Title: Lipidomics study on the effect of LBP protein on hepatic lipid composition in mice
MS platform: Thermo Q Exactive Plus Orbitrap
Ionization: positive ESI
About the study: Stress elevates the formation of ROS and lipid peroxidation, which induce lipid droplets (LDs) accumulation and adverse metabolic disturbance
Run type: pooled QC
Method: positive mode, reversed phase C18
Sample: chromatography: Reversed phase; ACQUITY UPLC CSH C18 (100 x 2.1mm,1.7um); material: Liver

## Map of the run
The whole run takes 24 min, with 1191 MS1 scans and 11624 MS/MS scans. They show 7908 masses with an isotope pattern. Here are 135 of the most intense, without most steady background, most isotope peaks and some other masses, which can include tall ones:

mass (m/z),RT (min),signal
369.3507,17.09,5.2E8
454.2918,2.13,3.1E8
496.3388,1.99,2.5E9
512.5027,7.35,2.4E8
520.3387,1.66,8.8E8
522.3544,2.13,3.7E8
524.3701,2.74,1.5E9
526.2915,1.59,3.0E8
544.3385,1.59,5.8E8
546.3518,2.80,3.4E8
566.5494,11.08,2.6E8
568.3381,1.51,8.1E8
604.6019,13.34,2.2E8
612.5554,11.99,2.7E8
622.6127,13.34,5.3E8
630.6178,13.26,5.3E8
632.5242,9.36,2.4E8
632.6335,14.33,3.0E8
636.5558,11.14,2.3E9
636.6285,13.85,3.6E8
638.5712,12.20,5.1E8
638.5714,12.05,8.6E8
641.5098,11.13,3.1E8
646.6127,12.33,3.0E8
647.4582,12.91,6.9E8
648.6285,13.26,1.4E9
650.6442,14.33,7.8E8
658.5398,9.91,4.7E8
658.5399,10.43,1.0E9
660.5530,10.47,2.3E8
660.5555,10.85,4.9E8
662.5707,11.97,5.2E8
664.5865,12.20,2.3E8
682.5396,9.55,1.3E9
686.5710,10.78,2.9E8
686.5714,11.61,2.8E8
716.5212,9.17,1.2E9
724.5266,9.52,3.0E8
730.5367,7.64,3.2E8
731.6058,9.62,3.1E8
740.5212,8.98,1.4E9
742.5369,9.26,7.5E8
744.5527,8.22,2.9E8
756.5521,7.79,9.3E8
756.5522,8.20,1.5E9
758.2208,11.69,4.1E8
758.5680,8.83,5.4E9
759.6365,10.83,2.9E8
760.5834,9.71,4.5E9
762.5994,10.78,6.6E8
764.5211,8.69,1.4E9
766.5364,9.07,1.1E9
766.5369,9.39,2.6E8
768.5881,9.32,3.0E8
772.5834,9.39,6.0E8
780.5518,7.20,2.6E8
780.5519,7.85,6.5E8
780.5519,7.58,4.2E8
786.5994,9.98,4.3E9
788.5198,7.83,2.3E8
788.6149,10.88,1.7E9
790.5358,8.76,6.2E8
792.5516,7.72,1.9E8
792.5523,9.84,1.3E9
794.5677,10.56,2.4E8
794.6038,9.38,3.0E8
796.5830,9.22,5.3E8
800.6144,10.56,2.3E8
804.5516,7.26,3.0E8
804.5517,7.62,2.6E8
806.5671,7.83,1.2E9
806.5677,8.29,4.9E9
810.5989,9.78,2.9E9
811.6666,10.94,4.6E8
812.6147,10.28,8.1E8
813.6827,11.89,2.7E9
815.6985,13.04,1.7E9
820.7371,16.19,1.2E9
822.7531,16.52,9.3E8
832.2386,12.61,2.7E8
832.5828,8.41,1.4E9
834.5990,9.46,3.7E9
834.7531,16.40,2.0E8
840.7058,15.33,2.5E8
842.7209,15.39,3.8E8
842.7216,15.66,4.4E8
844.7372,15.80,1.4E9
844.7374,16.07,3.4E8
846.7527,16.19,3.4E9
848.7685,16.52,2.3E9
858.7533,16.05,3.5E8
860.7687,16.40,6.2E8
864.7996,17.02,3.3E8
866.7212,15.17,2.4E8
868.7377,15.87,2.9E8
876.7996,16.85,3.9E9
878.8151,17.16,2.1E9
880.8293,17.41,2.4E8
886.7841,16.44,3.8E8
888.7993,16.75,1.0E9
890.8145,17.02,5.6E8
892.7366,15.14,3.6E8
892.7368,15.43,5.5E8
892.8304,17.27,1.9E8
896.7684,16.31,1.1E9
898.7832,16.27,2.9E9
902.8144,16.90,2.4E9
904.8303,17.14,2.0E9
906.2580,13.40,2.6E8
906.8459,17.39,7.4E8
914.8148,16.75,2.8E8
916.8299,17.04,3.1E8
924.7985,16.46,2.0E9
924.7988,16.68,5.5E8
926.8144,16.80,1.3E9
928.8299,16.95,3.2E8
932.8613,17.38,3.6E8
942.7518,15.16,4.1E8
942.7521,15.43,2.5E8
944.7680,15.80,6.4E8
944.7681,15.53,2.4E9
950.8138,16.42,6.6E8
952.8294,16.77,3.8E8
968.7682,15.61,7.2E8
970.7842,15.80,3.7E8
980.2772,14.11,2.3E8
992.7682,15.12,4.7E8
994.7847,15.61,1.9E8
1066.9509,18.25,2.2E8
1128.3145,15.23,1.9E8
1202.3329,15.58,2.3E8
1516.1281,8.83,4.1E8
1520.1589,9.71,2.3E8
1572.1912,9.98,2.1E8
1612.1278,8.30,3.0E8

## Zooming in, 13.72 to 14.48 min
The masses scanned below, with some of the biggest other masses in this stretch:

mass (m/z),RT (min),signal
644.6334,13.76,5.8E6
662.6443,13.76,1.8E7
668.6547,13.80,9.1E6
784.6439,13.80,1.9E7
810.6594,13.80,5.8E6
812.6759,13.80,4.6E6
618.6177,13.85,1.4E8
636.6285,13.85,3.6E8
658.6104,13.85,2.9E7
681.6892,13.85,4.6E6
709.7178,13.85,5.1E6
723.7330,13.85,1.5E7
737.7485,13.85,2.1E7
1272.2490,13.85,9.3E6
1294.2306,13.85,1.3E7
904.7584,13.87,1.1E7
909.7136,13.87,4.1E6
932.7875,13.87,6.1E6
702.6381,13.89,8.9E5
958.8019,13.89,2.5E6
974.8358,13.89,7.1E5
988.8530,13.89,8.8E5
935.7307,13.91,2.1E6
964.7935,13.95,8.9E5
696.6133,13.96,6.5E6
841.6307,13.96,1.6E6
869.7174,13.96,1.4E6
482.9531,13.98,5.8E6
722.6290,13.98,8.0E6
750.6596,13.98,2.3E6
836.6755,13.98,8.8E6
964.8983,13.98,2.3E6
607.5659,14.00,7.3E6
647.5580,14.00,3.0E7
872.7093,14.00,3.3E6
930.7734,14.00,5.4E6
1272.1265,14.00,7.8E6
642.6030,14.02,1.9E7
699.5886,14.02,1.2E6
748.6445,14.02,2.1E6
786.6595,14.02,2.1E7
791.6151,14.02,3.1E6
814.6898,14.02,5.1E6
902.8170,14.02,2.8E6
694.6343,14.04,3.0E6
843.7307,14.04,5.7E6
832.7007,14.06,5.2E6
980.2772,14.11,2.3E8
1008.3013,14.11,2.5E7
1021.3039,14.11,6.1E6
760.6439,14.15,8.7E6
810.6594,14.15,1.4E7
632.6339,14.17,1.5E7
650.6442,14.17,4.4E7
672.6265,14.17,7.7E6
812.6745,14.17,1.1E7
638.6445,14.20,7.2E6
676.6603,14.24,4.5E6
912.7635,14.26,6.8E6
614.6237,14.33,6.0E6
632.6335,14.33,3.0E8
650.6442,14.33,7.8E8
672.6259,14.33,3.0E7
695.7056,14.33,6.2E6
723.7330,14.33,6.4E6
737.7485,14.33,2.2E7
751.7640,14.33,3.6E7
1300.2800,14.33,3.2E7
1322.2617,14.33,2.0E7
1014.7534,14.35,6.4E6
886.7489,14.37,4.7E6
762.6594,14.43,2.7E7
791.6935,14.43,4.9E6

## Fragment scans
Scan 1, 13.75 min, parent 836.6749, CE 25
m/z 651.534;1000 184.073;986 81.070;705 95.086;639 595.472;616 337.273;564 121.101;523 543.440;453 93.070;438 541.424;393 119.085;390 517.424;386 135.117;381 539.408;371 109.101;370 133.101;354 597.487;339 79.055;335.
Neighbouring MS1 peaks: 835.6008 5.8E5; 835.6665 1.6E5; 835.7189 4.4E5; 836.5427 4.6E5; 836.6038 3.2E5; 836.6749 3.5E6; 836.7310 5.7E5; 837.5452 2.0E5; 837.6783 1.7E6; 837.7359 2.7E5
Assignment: Lipid: TG 50:8 (C53H86O6, [M+NH4]+).
Peak formulas, by exact mass:
651.534 C43H71O4+ (loss of C10H19NO2)
597.487 C39H65O4+
595.472 C39H63O4+
543.440 C35H59O4+
539.408 C35H55O4+
337.273 C21H37O3+
135.117 C10H15+
133.101 C10H13+
121.101 C9H13+
119.085 C9H11+
109.101 C8H13+
95.086 C7H11+
93.070 C7H9+
81.070 C6H9+
79.055 C6H7+

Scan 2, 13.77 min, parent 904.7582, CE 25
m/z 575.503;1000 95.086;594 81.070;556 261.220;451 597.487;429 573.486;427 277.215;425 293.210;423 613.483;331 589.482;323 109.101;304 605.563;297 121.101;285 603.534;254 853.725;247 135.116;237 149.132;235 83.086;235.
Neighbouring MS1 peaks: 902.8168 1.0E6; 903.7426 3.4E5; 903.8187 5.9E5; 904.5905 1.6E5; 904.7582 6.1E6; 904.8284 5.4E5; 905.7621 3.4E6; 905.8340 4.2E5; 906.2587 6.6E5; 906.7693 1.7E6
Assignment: Ion formula probably C55H102NO8+.
Peak formulas, by exact mass:
603.534 C39H71O4+
589.482 C37H65O5+
575.503 C37H67O4+
149.132 C11H17+
135.116 C10H15+
121.101 C9H13+
109.101 C8H13+
95.086 C7H11+
83.086 C6H11+
81.070 C6H9+

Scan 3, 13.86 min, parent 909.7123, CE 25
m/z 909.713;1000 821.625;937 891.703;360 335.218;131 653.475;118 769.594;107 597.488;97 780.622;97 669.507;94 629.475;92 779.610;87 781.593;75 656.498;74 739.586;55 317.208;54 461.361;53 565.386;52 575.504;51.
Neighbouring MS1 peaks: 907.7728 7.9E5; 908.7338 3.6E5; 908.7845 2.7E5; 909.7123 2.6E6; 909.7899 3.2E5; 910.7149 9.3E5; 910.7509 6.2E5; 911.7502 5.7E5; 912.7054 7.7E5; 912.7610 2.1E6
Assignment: Ion formula probably C55H98NaO8+.
Peak formulas, by exact mass:
909.713 precursor
891.703 C55H96NaO7+ (loss of H2O)
821.625 C50H86NaO7+ (loss of C5H12O)
780.622 C48H85NaO6+•
769.594 C46H82NaO7+ (loss of C9H16O)
669.507 C40H70NaO6+
653.475 C39H66NaO6+
629.475 C37H66NaO6+
565.386 C34H54NaO5+
461.361 C27H50NaO4+
317.208 C18H30NaO3+

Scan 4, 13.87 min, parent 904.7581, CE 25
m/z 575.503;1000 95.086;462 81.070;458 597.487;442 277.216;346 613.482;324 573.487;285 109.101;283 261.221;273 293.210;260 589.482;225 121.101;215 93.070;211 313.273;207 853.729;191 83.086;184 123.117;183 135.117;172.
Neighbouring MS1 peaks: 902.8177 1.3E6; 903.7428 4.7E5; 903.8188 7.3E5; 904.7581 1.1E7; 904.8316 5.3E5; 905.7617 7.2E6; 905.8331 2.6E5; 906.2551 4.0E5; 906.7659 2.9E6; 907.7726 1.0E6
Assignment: Ion formula probably C55H102NO8+.
Peak formulas, by exact mass:
589.482 C37H65O5+
575.503 C37H67O4+
573.487 C37H65O4+
277.216 C18H29O2+
261.221 C18H29O+
135.117 C10H15+
123.117 C9H15+
121.101 C9H13+
109.101 C8H13+
95.086 C7H11+
93.070 C7H9+
83.086 C6H11+
81.070 C6H9+

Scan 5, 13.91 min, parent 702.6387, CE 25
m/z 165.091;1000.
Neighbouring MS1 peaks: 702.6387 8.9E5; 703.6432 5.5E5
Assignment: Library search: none. Candidate ion formulas, none certain: C45H84NO4+, score 0.86. The first would be C45H80O4 as [M+NH4]+.

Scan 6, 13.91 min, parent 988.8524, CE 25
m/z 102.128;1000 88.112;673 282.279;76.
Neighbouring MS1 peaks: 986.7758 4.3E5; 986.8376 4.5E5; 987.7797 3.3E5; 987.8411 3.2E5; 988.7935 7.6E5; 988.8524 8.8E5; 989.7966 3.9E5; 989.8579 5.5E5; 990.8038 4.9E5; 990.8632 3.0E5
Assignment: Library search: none. Formula: undetermined. By mass alone: 102.128 C6H16N+, 88.112 C5H14N+.

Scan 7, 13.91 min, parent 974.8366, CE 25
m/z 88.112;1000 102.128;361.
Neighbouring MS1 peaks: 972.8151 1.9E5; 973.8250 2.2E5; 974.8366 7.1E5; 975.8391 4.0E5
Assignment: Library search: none. Formula: undetermined. By mass alone: 102.128 C6H16N+, 88.112 C5H14N+.

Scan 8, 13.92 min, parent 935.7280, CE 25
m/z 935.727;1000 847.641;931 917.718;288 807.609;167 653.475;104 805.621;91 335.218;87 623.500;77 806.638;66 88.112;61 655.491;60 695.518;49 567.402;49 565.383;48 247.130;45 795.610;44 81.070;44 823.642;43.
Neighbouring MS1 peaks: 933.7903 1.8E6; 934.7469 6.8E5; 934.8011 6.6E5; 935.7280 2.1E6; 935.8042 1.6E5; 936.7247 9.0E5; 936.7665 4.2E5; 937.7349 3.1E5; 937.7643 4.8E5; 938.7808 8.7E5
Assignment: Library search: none. Formula: undetermined. Mass differences fit H2O to 917.718. By mass alone: 88.112 C5H14N+.

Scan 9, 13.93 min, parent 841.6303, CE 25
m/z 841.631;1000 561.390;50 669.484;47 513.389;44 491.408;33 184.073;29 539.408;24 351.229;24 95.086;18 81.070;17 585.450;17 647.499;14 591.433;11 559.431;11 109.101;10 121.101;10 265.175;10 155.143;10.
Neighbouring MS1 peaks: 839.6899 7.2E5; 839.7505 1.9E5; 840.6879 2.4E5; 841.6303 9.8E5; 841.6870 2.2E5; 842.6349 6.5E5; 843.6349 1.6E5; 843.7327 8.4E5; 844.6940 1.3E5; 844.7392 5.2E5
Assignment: Appears at about the same time as scan 1, and together they fit one molecule, C53H86O6, as [M+NH4]+ there and [M+Na]+ here. Without that clue: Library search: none. Formula: undetermined. By mass alone: 109.101 C8H13+, 95.086 C7H11+, 81.070 C6H9+.

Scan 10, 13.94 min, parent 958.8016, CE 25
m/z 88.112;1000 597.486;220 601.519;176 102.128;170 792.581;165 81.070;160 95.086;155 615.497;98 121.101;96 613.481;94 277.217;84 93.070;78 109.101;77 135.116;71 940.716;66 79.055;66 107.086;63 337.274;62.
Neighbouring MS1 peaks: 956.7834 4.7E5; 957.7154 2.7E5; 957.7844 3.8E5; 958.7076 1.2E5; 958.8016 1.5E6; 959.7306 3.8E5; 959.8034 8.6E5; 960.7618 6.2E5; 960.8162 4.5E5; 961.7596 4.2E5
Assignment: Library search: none. Formula: undetermined. By mass alone: 135.116 C10H15+, 121.101 C9H13+, 109.101 C8H13+, 107.086 C8H11+, 102.128 C6H16N+, 95.086 C7H11+, 93.070 C7H9+, 88.112 C5H14N+, 81.070 C6H9+, 79.055 C6H7+.

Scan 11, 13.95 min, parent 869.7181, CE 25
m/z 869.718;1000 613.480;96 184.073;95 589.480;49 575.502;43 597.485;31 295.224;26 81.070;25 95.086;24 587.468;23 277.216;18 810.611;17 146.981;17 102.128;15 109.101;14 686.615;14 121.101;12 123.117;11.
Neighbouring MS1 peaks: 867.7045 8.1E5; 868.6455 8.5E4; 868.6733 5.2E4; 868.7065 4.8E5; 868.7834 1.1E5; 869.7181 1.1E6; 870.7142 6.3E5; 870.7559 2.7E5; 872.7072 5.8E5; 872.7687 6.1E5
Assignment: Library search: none. Formula: undetermined. By mass alone: 123.117 C9H15+, 121.101 C9H13+, 109.101 C8H13+, 102.128 C6H16N+, 95.086 C7H11+, 81.070 C6H9+.

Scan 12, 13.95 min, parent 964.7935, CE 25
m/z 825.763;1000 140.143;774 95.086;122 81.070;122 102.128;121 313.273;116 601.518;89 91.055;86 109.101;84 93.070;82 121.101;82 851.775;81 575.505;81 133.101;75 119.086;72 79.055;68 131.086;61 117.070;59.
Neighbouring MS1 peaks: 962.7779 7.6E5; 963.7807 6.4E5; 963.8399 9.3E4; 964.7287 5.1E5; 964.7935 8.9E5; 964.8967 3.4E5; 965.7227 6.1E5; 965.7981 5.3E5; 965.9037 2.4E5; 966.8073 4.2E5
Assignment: Ion formula probably C59H107NNaO7+. This ion alone may not settle the call. Estimated probability 0.69.
Peak formulas, by exact mass:
601.518 C37H70NaO4+
313.273 C19H37O3+
140.143 C9H18N+
133.101 C10H13+
131.086 C10H11+
121.101 C9H13+
119.086 C9H11+
117.070 C9H9+
109.101 C8H13+
102.128 C6H16N+
95.086 C7H11+
93.070 C7H9+
91.055 C7H7+
81.070 C6H9+
79.055 C6H7+

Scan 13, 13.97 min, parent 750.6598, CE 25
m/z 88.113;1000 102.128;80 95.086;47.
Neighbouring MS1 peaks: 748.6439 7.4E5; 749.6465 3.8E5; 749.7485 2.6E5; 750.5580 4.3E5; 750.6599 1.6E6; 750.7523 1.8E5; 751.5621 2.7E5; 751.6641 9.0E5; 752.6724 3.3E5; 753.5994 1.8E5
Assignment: Ion formula probably C46H88NO6+. Estimated probability 0.85. Likely class: Glycerolipids.
Peak formulas, by exact mass:
95.086 C7H11+

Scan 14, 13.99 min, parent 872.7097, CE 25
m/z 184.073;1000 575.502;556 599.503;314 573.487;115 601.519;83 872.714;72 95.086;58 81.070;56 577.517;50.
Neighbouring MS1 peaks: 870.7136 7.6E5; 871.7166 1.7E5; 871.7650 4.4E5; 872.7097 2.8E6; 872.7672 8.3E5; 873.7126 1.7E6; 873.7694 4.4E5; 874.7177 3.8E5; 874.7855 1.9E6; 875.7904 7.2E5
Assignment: [M+H]+ of PC 42:1, C50H98NO8P (rule-based lipid annotation).
Peak formulas, by exact mass:
872.714 precursor
575.502 C37H67O4+
184.073 C5H15NO4P+
95.086 C7H11+
81.070 C6H9+

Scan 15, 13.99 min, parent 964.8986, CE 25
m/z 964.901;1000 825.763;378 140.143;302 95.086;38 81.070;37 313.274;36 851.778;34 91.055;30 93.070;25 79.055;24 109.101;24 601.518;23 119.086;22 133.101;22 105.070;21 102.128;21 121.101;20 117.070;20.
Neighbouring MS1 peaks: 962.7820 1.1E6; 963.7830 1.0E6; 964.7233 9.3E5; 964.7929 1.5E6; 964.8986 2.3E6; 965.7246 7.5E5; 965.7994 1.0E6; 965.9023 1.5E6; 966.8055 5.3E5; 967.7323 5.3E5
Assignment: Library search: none. Formula: undetermined. By mass alone: 140.143 C9H18N+, 133.101 C10H13+, 121.101 C9H13+, 119.086 C9H11+, 117.070 C9H9+, 109.101 C8H13+, 105.070 C8H9+, 102.128 C6H16N+, 95.086 C7H11+, 93.070 C7H9+, 91.055 C7H7+, 81.070 C6H9+, 79.055 C6H7+. The spectrum may be mixed.

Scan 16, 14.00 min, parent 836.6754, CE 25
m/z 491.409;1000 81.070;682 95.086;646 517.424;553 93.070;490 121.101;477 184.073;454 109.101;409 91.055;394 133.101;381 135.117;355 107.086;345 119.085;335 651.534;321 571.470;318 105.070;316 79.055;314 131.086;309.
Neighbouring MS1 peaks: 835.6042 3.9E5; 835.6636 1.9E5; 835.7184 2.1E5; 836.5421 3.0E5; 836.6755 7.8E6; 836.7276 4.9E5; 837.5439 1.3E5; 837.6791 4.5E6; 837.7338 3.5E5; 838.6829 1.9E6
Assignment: triacylglycerol; TG 50:8; C53H86O6; [M+NH4]+.
Peak formulas, by exact mass:
651.534 C43H71O4+ (loss of C10H19NO2)
517.424 C33H57O4+
491.409 C31H55O4+
135.117 C10H15+
133.101 C10H13+
131.086 C10H11+
121.101 C9H13+
119.085 C9H11+
109.101 C8H13+
107.086 C8H11+
105.070 C8H9+
95.086 C7H11+
93.070 C7H9+
91.055 C7H7+
81.070 C6H9+
79.055 C6H7+

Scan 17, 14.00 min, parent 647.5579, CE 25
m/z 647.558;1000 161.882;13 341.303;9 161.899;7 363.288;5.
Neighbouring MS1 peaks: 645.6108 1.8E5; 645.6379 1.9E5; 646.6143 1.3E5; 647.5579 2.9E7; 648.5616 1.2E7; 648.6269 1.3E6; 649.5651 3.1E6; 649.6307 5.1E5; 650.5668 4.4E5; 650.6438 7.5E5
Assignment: Composition C39H76NaO5+; not identified further. This ion alone may not settle the call.

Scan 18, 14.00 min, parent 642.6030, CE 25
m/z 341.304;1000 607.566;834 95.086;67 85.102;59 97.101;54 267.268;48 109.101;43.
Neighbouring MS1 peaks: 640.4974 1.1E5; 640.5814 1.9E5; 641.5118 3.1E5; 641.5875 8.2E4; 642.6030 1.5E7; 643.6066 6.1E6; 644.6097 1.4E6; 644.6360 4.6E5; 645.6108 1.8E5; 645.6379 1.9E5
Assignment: Appears at about the same time as scan 17, and the two masses fit one molecule, C39H76O5, as [M+Na]+ there and [M+NH4]+ here. DG 18:0_18:0, C39H76O5, [M+NH4]+; diacylglycerol by its class-specific fragments.
Peak formulas, by exact mass:
607.566 C39H75O4+ (loss of H2O + NH3)
109.101 C8H13+
97.101 C7H13+
95.086 C7H11+
85.102 C6H13+

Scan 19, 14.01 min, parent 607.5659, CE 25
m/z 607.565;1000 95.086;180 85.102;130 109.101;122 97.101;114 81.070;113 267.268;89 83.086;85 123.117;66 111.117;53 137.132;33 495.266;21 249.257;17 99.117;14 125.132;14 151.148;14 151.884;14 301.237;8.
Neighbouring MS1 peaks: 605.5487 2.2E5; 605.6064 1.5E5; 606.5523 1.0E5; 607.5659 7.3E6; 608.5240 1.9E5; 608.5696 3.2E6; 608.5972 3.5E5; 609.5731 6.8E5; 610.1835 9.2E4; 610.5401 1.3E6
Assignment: Elutes with scan 18, and together they fit one molecule, C39H76O5, as [M+NH4]+ there and [M+H-H2O]+ here. That would make the ion C39H75O4+.
Peak formulas, by exact mass:
607.565 precursor
301.237 C17H33O4+
151.148 C11H19+
137.132 C10H17+
125.132 C9H17+
123.117 C9H15+
111.117 C8H15+
109.101 C8H13+
99.117 C7H15+
97.101 C7H13+
95.086 C7H11+
85.102 C6H13+
83.086 C6H11+
81.070 C6H9+

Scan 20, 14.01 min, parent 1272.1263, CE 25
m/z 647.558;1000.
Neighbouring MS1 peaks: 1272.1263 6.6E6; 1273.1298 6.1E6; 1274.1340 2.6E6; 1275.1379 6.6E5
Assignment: Elutes with scan 18, and together they fit one molecule, C39H76O5, as [M+NH4]+ there and [2M+Na]+ here. The ion is then C78H152NaO10+.

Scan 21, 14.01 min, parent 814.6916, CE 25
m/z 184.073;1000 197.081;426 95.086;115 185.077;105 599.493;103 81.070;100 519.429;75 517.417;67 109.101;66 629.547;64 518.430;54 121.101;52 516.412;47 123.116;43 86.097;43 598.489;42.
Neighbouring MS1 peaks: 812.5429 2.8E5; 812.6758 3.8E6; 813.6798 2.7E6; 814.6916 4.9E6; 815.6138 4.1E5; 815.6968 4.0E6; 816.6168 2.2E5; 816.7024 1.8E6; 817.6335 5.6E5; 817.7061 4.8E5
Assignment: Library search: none. Formula: undetermined. By mass alone: 121.101 C9H13+, 109.101 C8H13+, 95.086 C7H11+, 81.070 C6H9+.

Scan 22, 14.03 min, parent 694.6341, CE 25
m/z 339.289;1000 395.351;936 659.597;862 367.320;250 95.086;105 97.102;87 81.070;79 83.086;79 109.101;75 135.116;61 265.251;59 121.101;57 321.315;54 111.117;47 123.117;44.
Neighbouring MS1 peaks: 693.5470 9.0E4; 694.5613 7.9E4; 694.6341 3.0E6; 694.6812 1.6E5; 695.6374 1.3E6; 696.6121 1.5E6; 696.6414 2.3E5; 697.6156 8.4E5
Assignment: Fragments are those of a diacylglycerol. Mass fits DG 18:1_22:1, C43H80O5, as [M+NH4]+.
Peak formulas, by exact mass:
659.597 C43H79O4+ (loss of H2O + NH3)
395.351 C25H47O3+
367.320 C23H43O3+
339.289 C21H39O3+
321.315 C22H41O+
135.116 C10H15+
123.117 C9H15+
121.101 C9H13+
111.117 C8H15+
109.101 C8H13+
97.102 C7H13+
95.086 C7H11+
83.086 C6H11+
81.070 C6H9+

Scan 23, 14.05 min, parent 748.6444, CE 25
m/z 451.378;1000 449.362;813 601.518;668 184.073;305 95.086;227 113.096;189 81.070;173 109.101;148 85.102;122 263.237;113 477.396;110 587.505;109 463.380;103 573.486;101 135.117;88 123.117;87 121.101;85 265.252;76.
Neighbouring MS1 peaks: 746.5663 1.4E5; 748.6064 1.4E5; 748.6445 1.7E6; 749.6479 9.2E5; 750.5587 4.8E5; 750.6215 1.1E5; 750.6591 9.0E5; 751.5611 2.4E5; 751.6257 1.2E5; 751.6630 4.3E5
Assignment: [M+NH4]+ of TG 43:3, C46H82O6 (rule-based lipid annotation).
Peak formulas, by exact mass:
601.518 C39H69O4+ (loss of C7H17NO2)
587.505 C38H67O4+ (loss of C8H19NO2)
477.396 C30H53O4+
463.380 C29H51O4+
451.378 C28H51O4+
449.362 C28H49O4+
265.252 C18H33O+
263.237 C18H31O+
135.117 C10H15+
123.117 C9H15+
121.101 C9H13+
113.096 C7H13O+
109.101 C8H13+
95.086 C7H11+
85.102 C6H13+
81.070 C6H9+

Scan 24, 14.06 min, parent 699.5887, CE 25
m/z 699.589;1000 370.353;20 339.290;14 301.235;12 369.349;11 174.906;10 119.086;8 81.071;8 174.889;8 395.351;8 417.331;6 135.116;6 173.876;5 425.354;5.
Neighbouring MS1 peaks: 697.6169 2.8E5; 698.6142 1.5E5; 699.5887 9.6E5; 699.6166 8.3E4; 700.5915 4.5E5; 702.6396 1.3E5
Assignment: Comes out with scan 22, and the two masses fit one molecule, C43H80O5, as [M+NH4]+ there and [M+Na]+ here. The ion is then C43H80NaO5+.

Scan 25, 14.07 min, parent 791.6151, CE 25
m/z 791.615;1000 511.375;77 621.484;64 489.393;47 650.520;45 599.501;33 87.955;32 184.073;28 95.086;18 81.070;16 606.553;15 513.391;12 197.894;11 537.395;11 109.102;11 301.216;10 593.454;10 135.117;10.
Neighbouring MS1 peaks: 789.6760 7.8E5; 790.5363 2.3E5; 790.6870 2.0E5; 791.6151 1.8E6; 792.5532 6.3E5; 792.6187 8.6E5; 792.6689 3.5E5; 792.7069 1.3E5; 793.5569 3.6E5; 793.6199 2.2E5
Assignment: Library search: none. Formula: undetermined. By mass alone: 135.117 C10H15+, 109.102 C8H13+, 95.086 C7H11+, 81.070 C6H9+.

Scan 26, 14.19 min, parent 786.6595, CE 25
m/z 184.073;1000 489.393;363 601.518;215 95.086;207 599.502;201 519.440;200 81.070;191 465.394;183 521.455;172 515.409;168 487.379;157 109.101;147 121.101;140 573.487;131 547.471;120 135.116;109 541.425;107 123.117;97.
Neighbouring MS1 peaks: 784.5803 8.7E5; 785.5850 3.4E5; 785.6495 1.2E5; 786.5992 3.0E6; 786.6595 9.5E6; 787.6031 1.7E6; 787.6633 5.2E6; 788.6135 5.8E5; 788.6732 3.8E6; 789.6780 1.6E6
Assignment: Level 3: TG 46:5 | C49H84O6 | [M+NH4]+. Only the total of carbons and double bonds is known.
Peak formulas, by exact mass:
601.518 C39H69O4+ (loss of C10H19NO2)
599.502 C39H67O4+ (loss of C10H21NO2)
573.487 C37H65O4+
547.471 C35H63O4+
541.425 C35H57O4+
519.440 C33H59O4+
515.409 C33H55O4+
489.393 C31H53O4+
487.379 C31H51O4+
465.394 C29H53O4+
135.116 C10H15+
123.117 C9H15+
121.101 C9H13+
109.101 C8H13+
95.086 C7H11+
81.070 C6H9+

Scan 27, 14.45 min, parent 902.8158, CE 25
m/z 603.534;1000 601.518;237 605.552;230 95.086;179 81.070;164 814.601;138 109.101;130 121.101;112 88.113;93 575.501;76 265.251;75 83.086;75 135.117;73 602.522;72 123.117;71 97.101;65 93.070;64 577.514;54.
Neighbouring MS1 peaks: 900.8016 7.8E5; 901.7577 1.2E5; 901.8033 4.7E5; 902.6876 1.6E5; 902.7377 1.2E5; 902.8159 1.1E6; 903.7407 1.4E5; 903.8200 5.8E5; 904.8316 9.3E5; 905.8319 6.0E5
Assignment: [M+NH4]+ of TG 54:3, C57H104O6 (rule-based lipid annotation). Sum composition; the individual chains are not resolved.
Peak formulas, by exact mass:
605.552 C39H73O4+
603.534 C39H71O4+
601.518 C39H69O4+
135.117 C10H15+
123.117 C9H15+
121.101 C9H13+
109.101 C8H13+
97.101 C7H13+
95.086 C7H11+
93.070 C7H9+
88.113 C5H14N+
83.086 C6H11+
81.070 C6H9+

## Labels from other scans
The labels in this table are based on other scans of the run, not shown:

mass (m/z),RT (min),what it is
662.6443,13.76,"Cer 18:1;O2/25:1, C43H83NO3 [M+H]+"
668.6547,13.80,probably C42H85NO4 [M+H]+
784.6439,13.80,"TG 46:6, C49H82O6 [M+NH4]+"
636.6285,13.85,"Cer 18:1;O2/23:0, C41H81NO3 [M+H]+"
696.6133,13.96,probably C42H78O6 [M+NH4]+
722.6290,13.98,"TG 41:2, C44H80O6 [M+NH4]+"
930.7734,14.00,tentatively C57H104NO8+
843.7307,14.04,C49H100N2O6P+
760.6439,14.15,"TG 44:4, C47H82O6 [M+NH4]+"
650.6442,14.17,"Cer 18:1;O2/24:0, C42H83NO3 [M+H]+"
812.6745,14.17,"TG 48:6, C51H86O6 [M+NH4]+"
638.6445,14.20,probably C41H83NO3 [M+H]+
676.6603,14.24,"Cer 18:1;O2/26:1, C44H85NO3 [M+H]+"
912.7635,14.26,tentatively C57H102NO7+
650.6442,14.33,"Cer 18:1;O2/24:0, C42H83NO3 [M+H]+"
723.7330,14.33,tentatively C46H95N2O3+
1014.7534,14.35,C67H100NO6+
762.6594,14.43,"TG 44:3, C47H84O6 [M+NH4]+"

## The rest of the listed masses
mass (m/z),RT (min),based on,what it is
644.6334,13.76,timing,probably [M+H-H2O]+ of the molecule that gives 662.6443 (Cer 18:1;O2/25:1)
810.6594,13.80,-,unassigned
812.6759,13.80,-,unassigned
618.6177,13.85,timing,probably [M+H-H2O]+ of the molecule that gives 636.6285 (Cer 18:1;O2/23:0)
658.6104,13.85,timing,probably [M+Na]+ of the molecule that gives 636.6285 (Cer 18:1;O2/23:0)
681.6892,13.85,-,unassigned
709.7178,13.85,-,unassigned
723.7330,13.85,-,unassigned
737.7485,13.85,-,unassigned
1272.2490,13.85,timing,probably [2M+H]+ of the molecule that gives 636.6285 (Cer 18:1;O2/23:0)
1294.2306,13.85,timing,probably [2M+Na]+ of the molecule that gives 636.6285 (Cer 18:1;O2/23:0)
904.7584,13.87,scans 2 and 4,tentatively C55H102NO8+
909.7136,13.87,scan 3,tentatively C55H98NaO8+
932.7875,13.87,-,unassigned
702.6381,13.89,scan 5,unassigned
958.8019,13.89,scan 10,unassigned
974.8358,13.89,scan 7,unassigned
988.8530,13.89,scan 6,unassigned
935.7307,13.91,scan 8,unassigned
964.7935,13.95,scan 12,tentatively C59H107NNaO7+
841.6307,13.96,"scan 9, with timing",probably [M+Na]+ of the molecule that gives 836.6755 (TG 50:8)
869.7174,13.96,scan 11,unassigned
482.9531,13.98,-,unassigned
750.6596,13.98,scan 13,tentatively C46H88NO6+
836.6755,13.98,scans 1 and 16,"TG 50:8, C53H86O6 [M+NH4]+"
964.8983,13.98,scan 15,unassigned
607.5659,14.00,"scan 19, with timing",probably [M+H-H2O]+ of the molecule that gives 642.6030 (DG 18:0_18:0)
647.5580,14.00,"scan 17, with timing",probably [M+Na]+ of the molecule that gives 642.6030 (DG 18:0_18:0)
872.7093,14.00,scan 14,"PC 42:1, C50H98NO8P [M+H]+"
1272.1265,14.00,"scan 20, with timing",probably [2M+Na]+ of the molecule that gives 642.6030 (DG 18:0_18:0)
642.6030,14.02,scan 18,"DG 18:0_18:0, C39H76O5 [M+NH4]+"
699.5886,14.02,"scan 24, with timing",probably [M+Na]+ of the molecule that gives 694.6343 (DG 18:1_22:1)
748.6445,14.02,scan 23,"TG 43:3, C46H82O6 [M+NH4]+"
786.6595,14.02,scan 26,"TG 46:5, C49H84O6 [M+NH4]+"
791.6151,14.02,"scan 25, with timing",probably [M+Na]+ of the molecule that gives 786.6595 (TG 46:5)
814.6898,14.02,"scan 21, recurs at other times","unassigned (perhaps background, or a peak's tail)"
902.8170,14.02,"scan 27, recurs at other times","TG 54:3, C57H104O6 [M+NH4]+ (perhaps background, or a peak's tail)"
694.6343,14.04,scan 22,"DG 18:1_22:1, C43H80O5 [M+NH4]+"
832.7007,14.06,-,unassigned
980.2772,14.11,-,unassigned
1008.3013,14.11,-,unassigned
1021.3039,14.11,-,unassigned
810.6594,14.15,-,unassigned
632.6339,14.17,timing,probably [M+H-H2O]+ of the molecule that gives 650.6442 (Cer 18:1;O2/24:0)
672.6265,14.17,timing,probably [M+Na]+ of the molecule that gives 650.6442 (Cer 18:1;O2/24:0)
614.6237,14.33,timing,probably [M+H-2H2O]+ of the molecule that gives 650.6442 (Cer 18:1;O2/24:0)
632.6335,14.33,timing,probably [M+H-H2O]+ of the molecule that gives 650.6442 (Cer 18:1;O2/24:0)
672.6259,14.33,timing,probably [M+Na]+ of the molecule that gives 650.6442 (Cer 18:1;O2/24:0)
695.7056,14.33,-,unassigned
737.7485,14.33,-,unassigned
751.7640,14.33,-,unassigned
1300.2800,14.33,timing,probably [2M+H]+ of the molecule that gives 650.6442 (Cer 18:1;O2/24:0)
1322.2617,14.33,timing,probably [2M+Na]+ of the molecule that gives 650.6442 (Cer 18:1;O2/24:0)
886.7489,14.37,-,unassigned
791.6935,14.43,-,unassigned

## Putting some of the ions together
- At 13.76 min, 2 masses probably come from one molecule, Cer 18:1;O2/25:1 (C43H83NO3): 662.6443 [M+H]+ and 644.6334 [M+H-H2O]+.
- At 13.85 min, 5 masses probably come from one molecule, Cer 18:1;O2/23:0 (C41H81NO3): 636.6285 [M+H]+, 658.6104 [M+Na]+, 618.6177 [M+H-H2O]+, 1272.2490 [2M+H]+ and 1294.2306 [2M+Na]+.
- At 13.98 min, 2 masses probably come from one molecule, TG 50:8 (C53H86O6): 836.6755 [M+NH4]+ and 841.6307 [M+Na]+.
- At 14.02 min, 2 masses probably come from one molecule, TG 46:5 (C49H84O6): 786.6595 [M+NH4]+ and 791.6151 [M+Na]+.
- At 14.02 min, 4 masses probably come from one molecule, DG 18:0_18:0 (C39H76O5): 642.6030 [M+NH4]+, 647.5580 [M+Na]+, 607.5659 [M+H-H2O]+ and 1272.1265 [2M+Na]+.
- At 14.04 min, 2 masses probably come from one molecule, DG 18:1_22:1 (C43H80O5): 694.6343 [M+NH4]+ and 699.5886 [M+Na]+.
- At 14.17 min, 3 masses probably come from one molecule, Cer 18:1;O2/24:0 (C42H83NO3): 650.6442 [M+H]+, 672.6265 [M+Na]+ and 632.6339 [M+H-H2O]+.
- At 14.33 min, 6 masses probably come from one molecule, Cer 18:1;O2/24:0 (C42H83NO3): 650.6442 [M+H]+, 672.6259 [M+Na]+, 632.6335 [M+H-H2O]+, 614.6237 [M+H-2H2O]+, 1300.2800 [2M+H]+ and 1322.2617 [2M+Na]+.